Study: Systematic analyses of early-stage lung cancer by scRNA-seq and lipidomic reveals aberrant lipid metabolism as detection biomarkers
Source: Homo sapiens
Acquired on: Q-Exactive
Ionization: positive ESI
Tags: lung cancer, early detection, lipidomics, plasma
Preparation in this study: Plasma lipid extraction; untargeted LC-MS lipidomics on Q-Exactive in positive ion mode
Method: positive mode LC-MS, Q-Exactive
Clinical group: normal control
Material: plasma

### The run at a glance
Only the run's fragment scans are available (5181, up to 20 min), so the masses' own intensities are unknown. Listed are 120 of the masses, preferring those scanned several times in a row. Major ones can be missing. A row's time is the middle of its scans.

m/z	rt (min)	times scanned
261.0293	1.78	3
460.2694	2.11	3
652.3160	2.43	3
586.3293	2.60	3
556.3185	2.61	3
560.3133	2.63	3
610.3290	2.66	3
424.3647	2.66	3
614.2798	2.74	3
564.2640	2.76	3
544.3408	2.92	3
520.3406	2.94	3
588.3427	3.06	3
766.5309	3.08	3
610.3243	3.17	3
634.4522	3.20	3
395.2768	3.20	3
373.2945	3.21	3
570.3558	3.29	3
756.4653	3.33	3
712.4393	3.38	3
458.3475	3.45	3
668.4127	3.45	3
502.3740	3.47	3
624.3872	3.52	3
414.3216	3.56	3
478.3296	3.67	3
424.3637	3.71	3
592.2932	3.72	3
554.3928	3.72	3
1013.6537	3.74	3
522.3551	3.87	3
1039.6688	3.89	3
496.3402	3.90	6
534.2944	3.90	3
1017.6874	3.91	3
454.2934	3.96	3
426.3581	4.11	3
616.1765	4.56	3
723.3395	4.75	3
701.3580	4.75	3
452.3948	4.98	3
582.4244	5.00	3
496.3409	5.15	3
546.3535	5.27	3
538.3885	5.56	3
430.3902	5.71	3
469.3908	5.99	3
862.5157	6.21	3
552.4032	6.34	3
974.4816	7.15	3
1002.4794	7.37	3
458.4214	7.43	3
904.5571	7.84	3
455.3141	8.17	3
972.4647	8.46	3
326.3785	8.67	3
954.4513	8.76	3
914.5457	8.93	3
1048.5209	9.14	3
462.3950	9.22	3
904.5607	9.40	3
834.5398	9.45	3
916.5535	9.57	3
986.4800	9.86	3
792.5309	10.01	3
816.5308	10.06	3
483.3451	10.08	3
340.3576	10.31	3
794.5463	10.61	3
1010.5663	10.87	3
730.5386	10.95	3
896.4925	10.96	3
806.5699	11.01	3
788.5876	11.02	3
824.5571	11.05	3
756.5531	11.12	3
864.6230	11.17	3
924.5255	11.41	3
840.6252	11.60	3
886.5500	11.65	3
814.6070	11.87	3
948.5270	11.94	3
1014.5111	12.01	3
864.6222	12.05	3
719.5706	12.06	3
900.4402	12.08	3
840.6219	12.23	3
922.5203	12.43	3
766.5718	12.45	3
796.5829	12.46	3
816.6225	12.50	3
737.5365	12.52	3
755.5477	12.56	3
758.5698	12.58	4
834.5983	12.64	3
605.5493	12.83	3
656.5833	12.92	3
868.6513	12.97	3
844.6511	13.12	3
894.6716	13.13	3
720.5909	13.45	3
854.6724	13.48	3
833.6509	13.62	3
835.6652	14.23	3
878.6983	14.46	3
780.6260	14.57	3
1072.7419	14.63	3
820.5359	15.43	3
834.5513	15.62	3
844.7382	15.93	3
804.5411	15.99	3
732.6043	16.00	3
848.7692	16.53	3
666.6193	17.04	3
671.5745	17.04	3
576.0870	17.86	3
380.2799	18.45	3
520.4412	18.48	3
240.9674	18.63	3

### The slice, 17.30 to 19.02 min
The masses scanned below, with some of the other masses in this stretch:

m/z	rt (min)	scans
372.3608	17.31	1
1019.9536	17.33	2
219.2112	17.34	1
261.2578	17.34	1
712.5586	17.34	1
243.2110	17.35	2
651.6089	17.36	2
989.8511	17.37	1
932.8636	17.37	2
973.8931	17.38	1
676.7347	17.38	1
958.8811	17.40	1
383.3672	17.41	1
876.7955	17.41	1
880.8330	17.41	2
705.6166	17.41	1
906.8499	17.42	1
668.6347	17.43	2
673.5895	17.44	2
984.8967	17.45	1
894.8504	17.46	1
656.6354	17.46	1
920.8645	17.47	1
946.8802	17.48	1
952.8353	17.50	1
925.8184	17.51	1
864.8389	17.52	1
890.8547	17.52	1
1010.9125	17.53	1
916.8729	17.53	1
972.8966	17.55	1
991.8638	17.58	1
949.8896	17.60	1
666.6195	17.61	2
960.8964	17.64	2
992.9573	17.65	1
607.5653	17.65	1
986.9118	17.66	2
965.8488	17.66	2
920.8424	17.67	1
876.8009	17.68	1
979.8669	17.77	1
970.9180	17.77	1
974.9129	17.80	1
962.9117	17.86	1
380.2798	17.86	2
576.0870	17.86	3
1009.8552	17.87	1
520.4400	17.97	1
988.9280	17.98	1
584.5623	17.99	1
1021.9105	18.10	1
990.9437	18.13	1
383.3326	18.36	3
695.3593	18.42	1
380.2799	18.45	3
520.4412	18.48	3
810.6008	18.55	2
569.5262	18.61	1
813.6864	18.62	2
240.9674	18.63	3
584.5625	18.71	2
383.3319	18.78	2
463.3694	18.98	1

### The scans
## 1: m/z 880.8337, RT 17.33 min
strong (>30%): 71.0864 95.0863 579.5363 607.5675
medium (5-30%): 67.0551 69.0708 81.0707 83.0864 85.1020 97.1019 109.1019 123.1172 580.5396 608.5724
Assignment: triacylglycerol; TG 52:0; C55H106O6; [M+NH4]+. Only the total of carbons and double bonds is known.
Peak assignments: m/z 67.0551 C5H7+; m/z 69.0708 C5H9+; m/z 71.0864 C5H11+; m/z 81.0707 C6H9+; m/z 83.0864 C6H11+; m/z 85.1020 C6H13+; m/z 95.0863 C7H11+; m/z 97.1019 C7H13+; m/z 109.1019 C8H13+; m/z 123.1172 C9H15+; m/z 579.5363 C37H71O4+; m/z 607.5675 C39H75O4+

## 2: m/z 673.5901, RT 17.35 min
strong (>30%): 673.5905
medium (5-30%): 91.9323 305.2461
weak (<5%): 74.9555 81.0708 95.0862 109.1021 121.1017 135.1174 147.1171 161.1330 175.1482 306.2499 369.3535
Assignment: C45H78NaO2+; most likely C45H78O2 as [M+Na]+. No structure assigned. (p = 0.94).
Peak assignments: m/z 81.0708 C6H9+; m/z 95.0862 C7H11+; m/z 109.1021 C8H13+; m/z 121.1017 C9H13+; m/z 135.1174 C10H15+; m/z 147.1171 C11H15+; m/z 161.1330 C12H17+; m/z 175.1482 C13H19+; m/z 305.2461 C18H34NaO2+; m/z 673.5905 C45H78NaO2+ (precursor)

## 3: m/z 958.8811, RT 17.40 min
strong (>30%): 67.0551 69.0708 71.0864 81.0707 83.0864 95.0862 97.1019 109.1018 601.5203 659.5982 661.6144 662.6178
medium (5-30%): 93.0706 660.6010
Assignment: The ion is C61H116NO6+. (p = 1.00).
Peak assignments: m/z 67.0551 C5H7+; m/z 69.0708 C5H9+; m/z 71.0864 C5H11+; m/z 81.0707 C6H9+; m/z 83.0864 C6H11+; m/z 93.0706 C7H9+; m/z 95.0862 C7H11+; m/z 97.1019 C7H13+; m/z 109.1018 C8H13+; m/z 601.5203 C39H69O4+; m/z 659.5982 C43H79O4+; m/z 661.6144 C43H81O4+

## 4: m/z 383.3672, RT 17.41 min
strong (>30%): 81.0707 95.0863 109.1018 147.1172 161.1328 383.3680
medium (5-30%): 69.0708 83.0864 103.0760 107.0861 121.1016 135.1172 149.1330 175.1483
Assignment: The ion is C28H47+. (p = 1.00). Likely class: Steroids and steroid derivatives.
Peak assignments: m/z 69.0708 C5H9+; m/z 81.0707 C6H9+; m/z 83.0864 C6H11+; m/z 95.0863 C7H11+; m/z 107.0861 C8H11+; m/z 109.1018 C8H13+; m/z 121.1016 C9H13+; m/z 135.1172 C10H15+; m/z 147.1172 C11H15+; m/z 149.1330 C11H17+; m/z 161.1328 C12H17+; m/z 175.1483 C13H19+; m/z 383.3680 C28H47+ (precursor)
Ranked candidates: Campesterol, CC(C)C(C)CCC(C)C1CCC2C3CC=C4CC(O)CCC4(C)C3CCC12C as [M+H-H2O]+, p=0.26; 6alpha-hydroxycampestanol, CC(C)C(C)CCC(C)C1CCC2C3CC(O)C4CC(O)CCC4(C)C3CCC12C as [M+H-2H2O]+, p=0.04; none of these, p=0.70

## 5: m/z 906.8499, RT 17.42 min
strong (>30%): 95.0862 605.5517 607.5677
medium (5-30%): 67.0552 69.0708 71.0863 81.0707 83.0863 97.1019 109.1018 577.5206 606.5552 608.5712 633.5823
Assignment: Lipid: TG 54:1 (C57H108O6, [M+NH4]+).
Peak assignments: m/z 67.0552 C5H7+; m/z 69.0708 C5H9+; m/z 71.0863 C5H11+; m/z 81.0707 C6H9+; m/z 83.0863 C6H11+; m/z 95.0862 C7H11+; m/z 97.1019 C7H13+; m/z 109.1018 C8H13+; m/z 577.5206 C37H69O4+; m/z 605.5517 C39H73O4+; m/z 607.5677 C39H75O4+; m/z 633.5823 C41H77O4+

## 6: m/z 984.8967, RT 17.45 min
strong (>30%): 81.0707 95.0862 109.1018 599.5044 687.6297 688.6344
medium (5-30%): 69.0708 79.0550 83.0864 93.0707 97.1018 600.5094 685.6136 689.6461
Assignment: triacylglycerol; TG 60:4; C63H114O6; [M+NH4]+. Only the total of carbons and double bonds is known.
Peak assignments: m/z 69.0708 C5H9+; m/z 79.0550 C6H7+; m/z 81.0707 C6H9+; m/z 83.0864 C6H11+; m/z 93.0707 C7H9+; m/z 95.0862 C7H11+; m/z 97.1018 C7H13+; m/z 109.1018 C8H13+; m/z 599.5044 C39H67O4+; m/z 685.6136 C45H81O4+; m/z 687.6297 C45H83O4+; m/z 689.6461 C45H85O4+

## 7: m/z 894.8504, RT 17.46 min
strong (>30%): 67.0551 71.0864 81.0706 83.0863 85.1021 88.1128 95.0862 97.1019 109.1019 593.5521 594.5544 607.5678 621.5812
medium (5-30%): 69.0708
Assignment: The ion is C56H112NO6+. (p = 1.00).
Peak assignments: m/z 67.0551 C5H7+; m/z 69.0708 C5H9+; m/z 71.0864 C5H11+; m/z 81.0706 C6H9+; m/z 83.0863 C6H11+; m/z 85.1021 C6H13+; m/z 95.0862 C7H11+; m/z 97.1019 C7H13+; m/z 109.1019 C8H13+; m/z 593.5521 C38H73O4+; m/z 607.5678 C39H75O4+; m/z 621.5812 C40H77O4+

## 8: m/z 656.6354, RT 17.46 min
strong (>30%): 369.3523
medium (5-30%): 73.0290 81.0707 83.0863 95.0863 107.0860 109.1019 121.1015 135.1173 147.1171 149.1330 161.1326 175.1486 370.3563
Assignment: [M+NH4]+ of CE 17:0, C44H78O2 (rule-based lipid annotation).
Peak assignments: m/z 73.0290 C3H5O2+; m/z 81.0707 C6H9+; m/z 83.0863 C6H11+; m/z 95.0863 C7H11+; m/z 107.0860 C8H11+; m/z 109.1019 C8H13+; m/z 121.1015 C9H13+; m/z 135.1173 C10H15+; m/z 147.1171 C11H15+; m/z 149.1330 C11H17+; m/z 161.1326 C12H17+; m/z 175.1486 C13H19+; m/z 369.3523 C27H45+

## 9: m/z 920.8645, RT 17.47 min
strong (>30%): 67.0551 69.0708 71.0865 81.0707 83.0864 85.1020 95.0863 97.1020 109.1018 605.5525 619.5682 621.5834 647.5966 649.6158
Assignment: The ion is C58H114NO6+. (p = 0.99).
Peak assignments: m/z 67.0551 C5H7+; m/z 69.0708 C5H9+; m/z 71.0865 C5H11+; m/z 81.0707 C6H9+; m/z 83.0864 C6H11+; m/z 85.1020 C6H13+; m/z 95.0863 C7H11+; m/z 97.1020 C7H13+; m/z 109.1018 C8H13+; m/z 605.5525 C39H73O4+; m/z 619.5682 C40H75O4+; m/z 621.5834 C40H77O4+; m/z 647.5966 C42H79O4+; m/z 649.6158 C42H81O4+

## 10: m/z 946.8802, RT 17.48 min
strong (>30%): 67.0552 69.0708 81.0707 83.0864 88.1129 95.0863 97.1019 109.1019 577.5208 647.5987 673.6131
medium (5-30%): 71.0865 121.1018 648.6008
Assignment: The ion is C60H116NO6+. (p = 0.98).
Peak assignments: m/z 67.0552 C5H7+; m/z 69.0708 C5H9+; m/z 71.0865 C5H11+; m/z 81.0707 C6H9+; m/z 83.0864 C6H11+; m/z 95.0863 C7H11+; m/z 97.1019 C7H13+; m/z 109.1019 C8H13+; m/z 121.1018 C9H13+; m/z 577.5208 C37H69O4+; m/z 647.5987 C42H79O4+; m/z 673.6131 C44H81O4+

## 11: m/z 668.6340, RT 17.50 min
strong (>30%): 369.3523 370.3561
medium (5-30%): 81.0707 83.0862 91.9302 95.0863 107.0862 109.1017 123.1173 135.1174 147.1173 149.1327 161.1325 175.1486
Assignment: Appears at about the same time as scan 2, and the two masses fit one molecule, C45H78O2, as [M+Na]+ there and [M+NH4]+ here. Fragments are those of a cholesteryl ester. Mass fits CE 18:1, C45H78O2, as [M+NH4]+.
Peak assignments: m/z 81.0707 C6H9+; m/z 83.0862 C6H11+; m/z 95.0863 C7H11+; m/z 107.0862 C8H11+; m/z 109.1017 C8H13+; m/z 123.1173 C9H15+; m/z 135.1174 C10H15+; m/z 147.1173 C11H15+; m/z 149.1327 C11H17+; m/z 161.1325 C12H17+; m/z 175.1486 C13H19+; m/z 369.3523 C27H45+

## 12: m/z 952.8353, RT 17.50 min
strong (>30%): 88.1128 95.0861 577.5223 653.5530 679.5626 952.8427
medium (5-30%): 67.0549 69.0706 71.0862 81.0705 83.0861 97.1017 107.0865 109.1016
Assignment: The ion is C61H110NO6+. (p = 0.99).
Peak assignments: m/z 67.0549 C5H7+; m/z 69.0706 C5H9+; m/z 71.0862 C5H11+; m/z 81.0705 C6H9+; m/z 83.0861 C6H11+; m/z 95.0861 C7H11+; m/z 97.1017 C7H13+; m/z 107.0865 C8H11+; m/z 109.1016 C8H13+; m/z 577.5223 C37H69O4+; m/z 653.5530 C43H73O4+; m/z 679.5626 C44H73NO4+•; m/z 952.8427 C61H110NO6+ (precursor)

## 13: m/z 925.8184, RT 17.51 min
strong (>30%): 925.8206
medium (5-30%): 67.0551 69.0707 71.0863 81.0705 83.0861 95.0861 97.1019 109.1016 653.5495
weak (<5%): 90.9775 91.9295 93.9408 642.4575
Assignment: Best ion formula, uncertain: C58H110NaO6+.
Peak assignments: m/z 67.0551 C5H7+; m/z 69.0707 C5H9+; m/z 71.0863 C5H11+; m/z 81.0705 C6H9+; m/z 83.0861 C6H11+; m/z 95.0861 C7H11+; m/z 97.1019 C7H13+; m/z 109.1016 C8H13+; m/z 653.5495 C41H74NaO4+; m/z 925.8206 C58H110NaO6+ (precursor)

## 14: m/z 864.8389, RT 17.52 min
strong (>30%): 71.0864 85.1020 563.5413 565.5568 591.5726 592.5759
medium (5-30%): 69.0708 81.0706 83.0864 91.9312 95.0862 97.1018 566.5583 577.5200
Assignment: The ion is C55H110NO5+. (p = 0.99).
Peak assignments: m/z 69.0708 C5H9+; m/z 71.0864 C5H11+; m/z 81.0706 C6H9+; m/z 83.0864 C6H11+; m/z 85.1020 C6H13+; m/z 95.0862 C7H11+; m/z 97.1018 C7H13+; m/z 563.5413 C37H71O3+; m/z 565.5568 C37H73O3+; m/z 591.5726 C39H75O3+

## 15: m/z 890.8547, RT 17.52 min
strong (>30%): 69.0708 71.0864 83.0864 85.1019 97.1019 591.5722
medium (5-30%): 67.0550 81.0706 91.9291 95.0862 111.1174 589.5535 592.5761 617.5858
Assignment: Best ion formula, uncertain: C57H112NO5+.
Peak assignments: m/z 67.0550 C5H7+; m/z 69.0708 C5H9+; m/z 71.0864 C5H11+; m/z 81.0706 C6H9+; m/z 83.0864 C6H11+; m/z 85.1019 C6H13+; m/z 95.0862 C7H11+; m/z 97.1019 C7H13+; m/z 111.1174 C8H15+; m/z 591.5722 C39H75O3+; m/z 617.5858 C41H77O3+

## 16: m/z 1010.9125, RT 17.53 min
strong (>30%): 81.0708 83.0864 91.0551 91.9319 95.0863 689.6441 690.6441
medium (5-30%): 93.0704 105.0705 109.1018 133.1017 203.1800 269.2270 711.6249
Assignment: The ion is C65H120NO6+. (p = 1.00).
Peak assignments: m/z 81.0708 C6H9+; m/z 83.0864 C6H11+; m/z 91.0551 C7H7+; m/z 93.0704 C7H9+; m/z 95.0863 C7H11+; m/z 105.0705 C8H9+; m/z 109.1018 C8H13+; m/z 133.1017 C10H13+; m/z 203.1800 C15H23+; m/z 269.2270 C20H29+; m/z 689.6441 C45H85O4+; m/z 690.6441 C44H84NO4+; m/z 711.6249 C46H81NO4+•

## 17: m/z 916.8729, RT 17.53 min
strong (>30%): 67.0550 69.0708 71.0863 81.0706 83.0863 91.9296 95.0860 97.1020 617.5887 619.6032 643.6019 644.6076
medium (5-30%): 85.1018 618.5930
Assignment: Best ion formula, uncertain: C59H114NO5+.
Peak assignments: m/z 67.0550 C5H7+; m/z 69.0708 C5H9+; m/z 71.0863 C5H11+; m/z 81.0706 C6H9+; m/z 83.0863 C6H11+; m/z 85.1018 C6H13+; m/z 95.0860 C7H11+; m/z 97.1020 C7H13+; m/z 617.5887 C41H77O3+; m/z 619.6032 C41H79O3+; m/z 643.6019 C43H79O3+

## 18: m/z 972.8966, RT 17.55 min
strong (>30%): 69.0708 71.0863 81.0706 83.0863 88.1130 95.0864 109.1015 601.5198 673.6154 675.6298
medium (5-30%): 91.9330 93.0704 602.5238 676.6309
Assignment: The ion is C62H118NO6+. (p = 0.99).
Peak assignments: m/z 69.0708 C5H9+; m/z 71.0863 C5H11+; m/z 81.0706 C6H9+; m/z 83.0863 C6H11+; m/z 93.0704 C7H9+; m/z 95.0864 C7H11+; m/z 109.1015 C8H13+; m/z 601.5198 C39H69O4+; m/z 673.6154 C44H81O4+; m/z 675.6298 C44H83O4+

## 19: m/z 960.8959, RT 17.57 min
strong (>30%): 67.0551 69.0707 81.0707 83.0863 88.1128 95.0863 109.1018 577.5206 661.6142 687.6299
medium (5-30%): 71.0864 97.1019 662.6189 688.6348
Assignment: The ion is C61H118NO6+. (p = 1.00). Likely class: Glycerolipids.
Peak assignments: m/z 67.0551 C5H7+; m/z 69.0707 C5H9+; m/z 71.0864 C5H11+; m/z 81.0707 C6H9+; m/z 83.0863 C6H11+; m/z 95.0863 C7H11+; m/z 97.1019 C7H13+; m/z 109.1018 C8H13+; m/z 577.5206 C37H69O4+; m/z 661.6142 C43H81O4+; m/z 687.6299 C45H83O4+

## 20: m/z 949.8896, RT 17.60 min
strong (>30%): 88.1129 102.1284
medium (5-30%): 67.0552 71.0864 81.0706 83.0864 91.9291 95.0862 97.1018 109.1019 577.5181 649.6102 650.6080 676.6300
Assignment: The ion is C59H117N2O6+. Another ion of the same compound would help confirm this. (p = 0.98).
Peak assignments: m/z 67.0552 C5H7+; m/z 71.0864 C5H11+; m/z 81.0706 C6H9+; m/z 83.0864 C6H11+; m/z 88.1129 C5H14N+; m/z 95.0862 C7H11+; m/z 97.1018 C7H13+; m/z 102.1284 C6H16N+; m/z 109.1019 C8H13+; m/z 650.6080 C41H80NO4+; m/z 676.6300 C43H82NO4+

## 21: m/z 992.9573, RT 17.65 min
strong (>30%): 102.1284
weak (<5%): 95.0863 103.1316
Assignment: The ion is C63H126NO6+. (p = 0.95)

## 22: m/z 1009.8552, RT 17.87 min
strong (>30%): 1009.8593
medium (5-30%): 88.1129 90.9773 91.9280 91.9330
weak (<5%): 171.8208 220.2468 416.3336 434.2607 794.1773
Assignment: Best ion formula, uncertain: C63H118KO6+. Another ion of the same compound would help confirm this.

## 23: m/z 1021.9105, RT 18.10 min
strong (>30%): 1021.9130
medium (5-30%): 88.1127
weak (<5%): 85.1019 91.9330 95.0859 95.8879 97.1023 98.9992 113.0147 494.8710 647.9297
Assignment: The ion is C65H122NaO6+. Another ion of the same compound would help confirm this.

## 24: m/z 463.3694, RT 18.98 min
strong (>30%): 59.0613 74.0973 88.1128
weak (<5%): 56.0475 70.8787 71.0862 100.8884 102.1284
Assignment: Ranked ion formulas (unconfirmed): C31H47N2O+, score 0.85. If right, neutral C31H46N2O, [M+H]+. If C31H47N2O+: assigned product ions: 88.1128 C5H14N+, 74.0973 C4H12N+, 71.0862 C5H11+, 59.0613 C2H7N2+.

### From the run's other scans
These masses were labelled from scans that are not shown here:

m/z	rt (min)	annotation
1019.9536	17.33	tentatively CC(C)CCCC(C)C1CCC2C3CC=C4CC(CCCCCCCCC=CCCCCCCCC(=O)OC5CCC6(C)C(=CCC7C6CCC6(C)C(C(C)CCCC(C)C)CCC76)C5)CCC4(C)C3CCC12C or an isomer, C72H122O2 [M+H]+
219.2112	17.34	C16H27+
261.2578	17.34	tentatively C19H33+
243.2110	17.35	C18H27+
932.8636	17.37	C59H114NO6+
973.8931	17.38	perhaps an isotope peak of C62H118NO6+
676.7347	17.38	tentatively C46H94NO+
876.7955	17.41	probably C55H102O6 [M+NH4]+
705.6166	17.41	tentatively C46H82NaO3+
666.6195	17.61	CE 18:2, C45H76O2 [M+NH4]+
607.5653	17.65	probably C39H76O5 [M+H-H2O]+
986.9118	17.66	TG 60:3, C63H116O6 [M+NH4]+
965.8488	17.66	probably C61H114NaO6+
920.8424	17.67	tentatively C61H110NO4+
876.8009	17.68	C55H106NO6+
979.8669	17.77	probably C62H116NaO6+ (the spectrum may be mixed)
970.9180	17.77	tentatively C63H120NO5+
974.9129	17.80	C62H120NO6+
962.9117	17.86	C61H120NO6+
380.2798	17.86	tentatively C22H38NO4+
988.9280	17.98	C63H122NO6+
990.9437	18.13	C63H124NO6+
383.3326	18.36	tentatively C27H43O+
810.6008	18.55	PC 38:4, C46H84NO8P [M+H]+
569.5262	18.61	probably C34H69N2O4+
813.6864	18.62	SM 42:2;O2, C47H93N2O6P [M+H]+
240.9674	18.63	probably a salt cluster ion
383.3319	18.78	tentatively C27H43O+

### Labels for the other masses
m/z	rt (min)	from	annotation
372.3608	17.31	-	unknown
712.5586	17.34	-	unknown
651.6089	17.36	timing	probably [M+H]+ of the molecule that gives 668.6347 (CE 18:1)
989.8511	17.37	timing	probably [M+Na]+ of the molecule that gives 984.8967 (TG 60:4)
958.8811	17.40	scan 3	C61H116NO6+
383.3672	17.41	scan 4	C28H47+
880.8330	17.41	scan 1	TG 52:0, C55H106O6 [M+NH4]+
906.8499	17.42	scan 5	TG 54:1, C57H108O6 [M+NH4]+
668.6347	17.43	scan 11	CE 18:1, C45H78O2 [M+NH4]+
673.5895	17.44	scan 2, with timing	probably [M+Na]+ of the molecule that gives 668.6347 (CE 18:1)
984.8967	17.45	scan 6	TG 60:4, C63H114O6 [M+NH4]+
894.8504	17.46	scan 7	C56H112NO6+
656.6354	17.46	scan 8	CE 17:0, C44H78O2 [M+NH4]+
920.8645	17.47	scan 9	C58H114NO6+
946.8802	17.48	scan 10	C60H116NO6+
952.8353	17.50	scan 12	C61H110NO6+
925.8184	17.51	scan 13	tentatively C58H110NaO6+
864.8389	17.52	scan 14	C55H110NO5+
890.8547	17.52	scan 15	tentatively C57H112NO5+
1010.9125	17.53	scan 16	C65H120NO6+
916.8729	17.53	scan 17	tentatively C59H114NO5+
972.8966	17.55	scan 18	C62H118NO6+
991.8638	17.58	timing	probably [M+Na]+ of the molecule that gives 986.9118 (TG 60:3)
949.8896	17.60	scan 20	probably C59H117N2O6+
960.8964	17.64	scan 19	C61H118NO6+
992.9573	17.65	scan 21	C63H126NO6+
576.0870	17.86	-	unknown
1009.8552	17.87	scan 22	tentatively C63H118KO6+
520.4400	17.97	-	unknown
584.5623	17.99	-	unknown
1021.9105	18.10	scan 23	probably C65H122NaO6+
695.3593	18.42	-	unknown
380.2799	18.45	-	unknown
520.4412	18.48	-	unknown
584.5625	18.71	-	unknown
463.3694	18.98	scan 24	unknown

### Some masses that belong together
- At 17.43 min, 3 masses probably come from one molecule, CE 18:1 (C45H78O2): 668.6347 [M+NH4]+, 651.6089 [M+H]+ and 673.5895 [M+Na]+.
- At 17.45 min, 2 masses probably come from one molecule, TG 60:4 (C63H114O6): 984.8967 [M+NH4]+ and 989.8511 [M+Na]+.
- At 17.66 min, 2 masses probably come from one molecule, TG 60:3 (C63H116O6): 986.9118 [M+NH4]+ and 991.8638 [M+Na]+.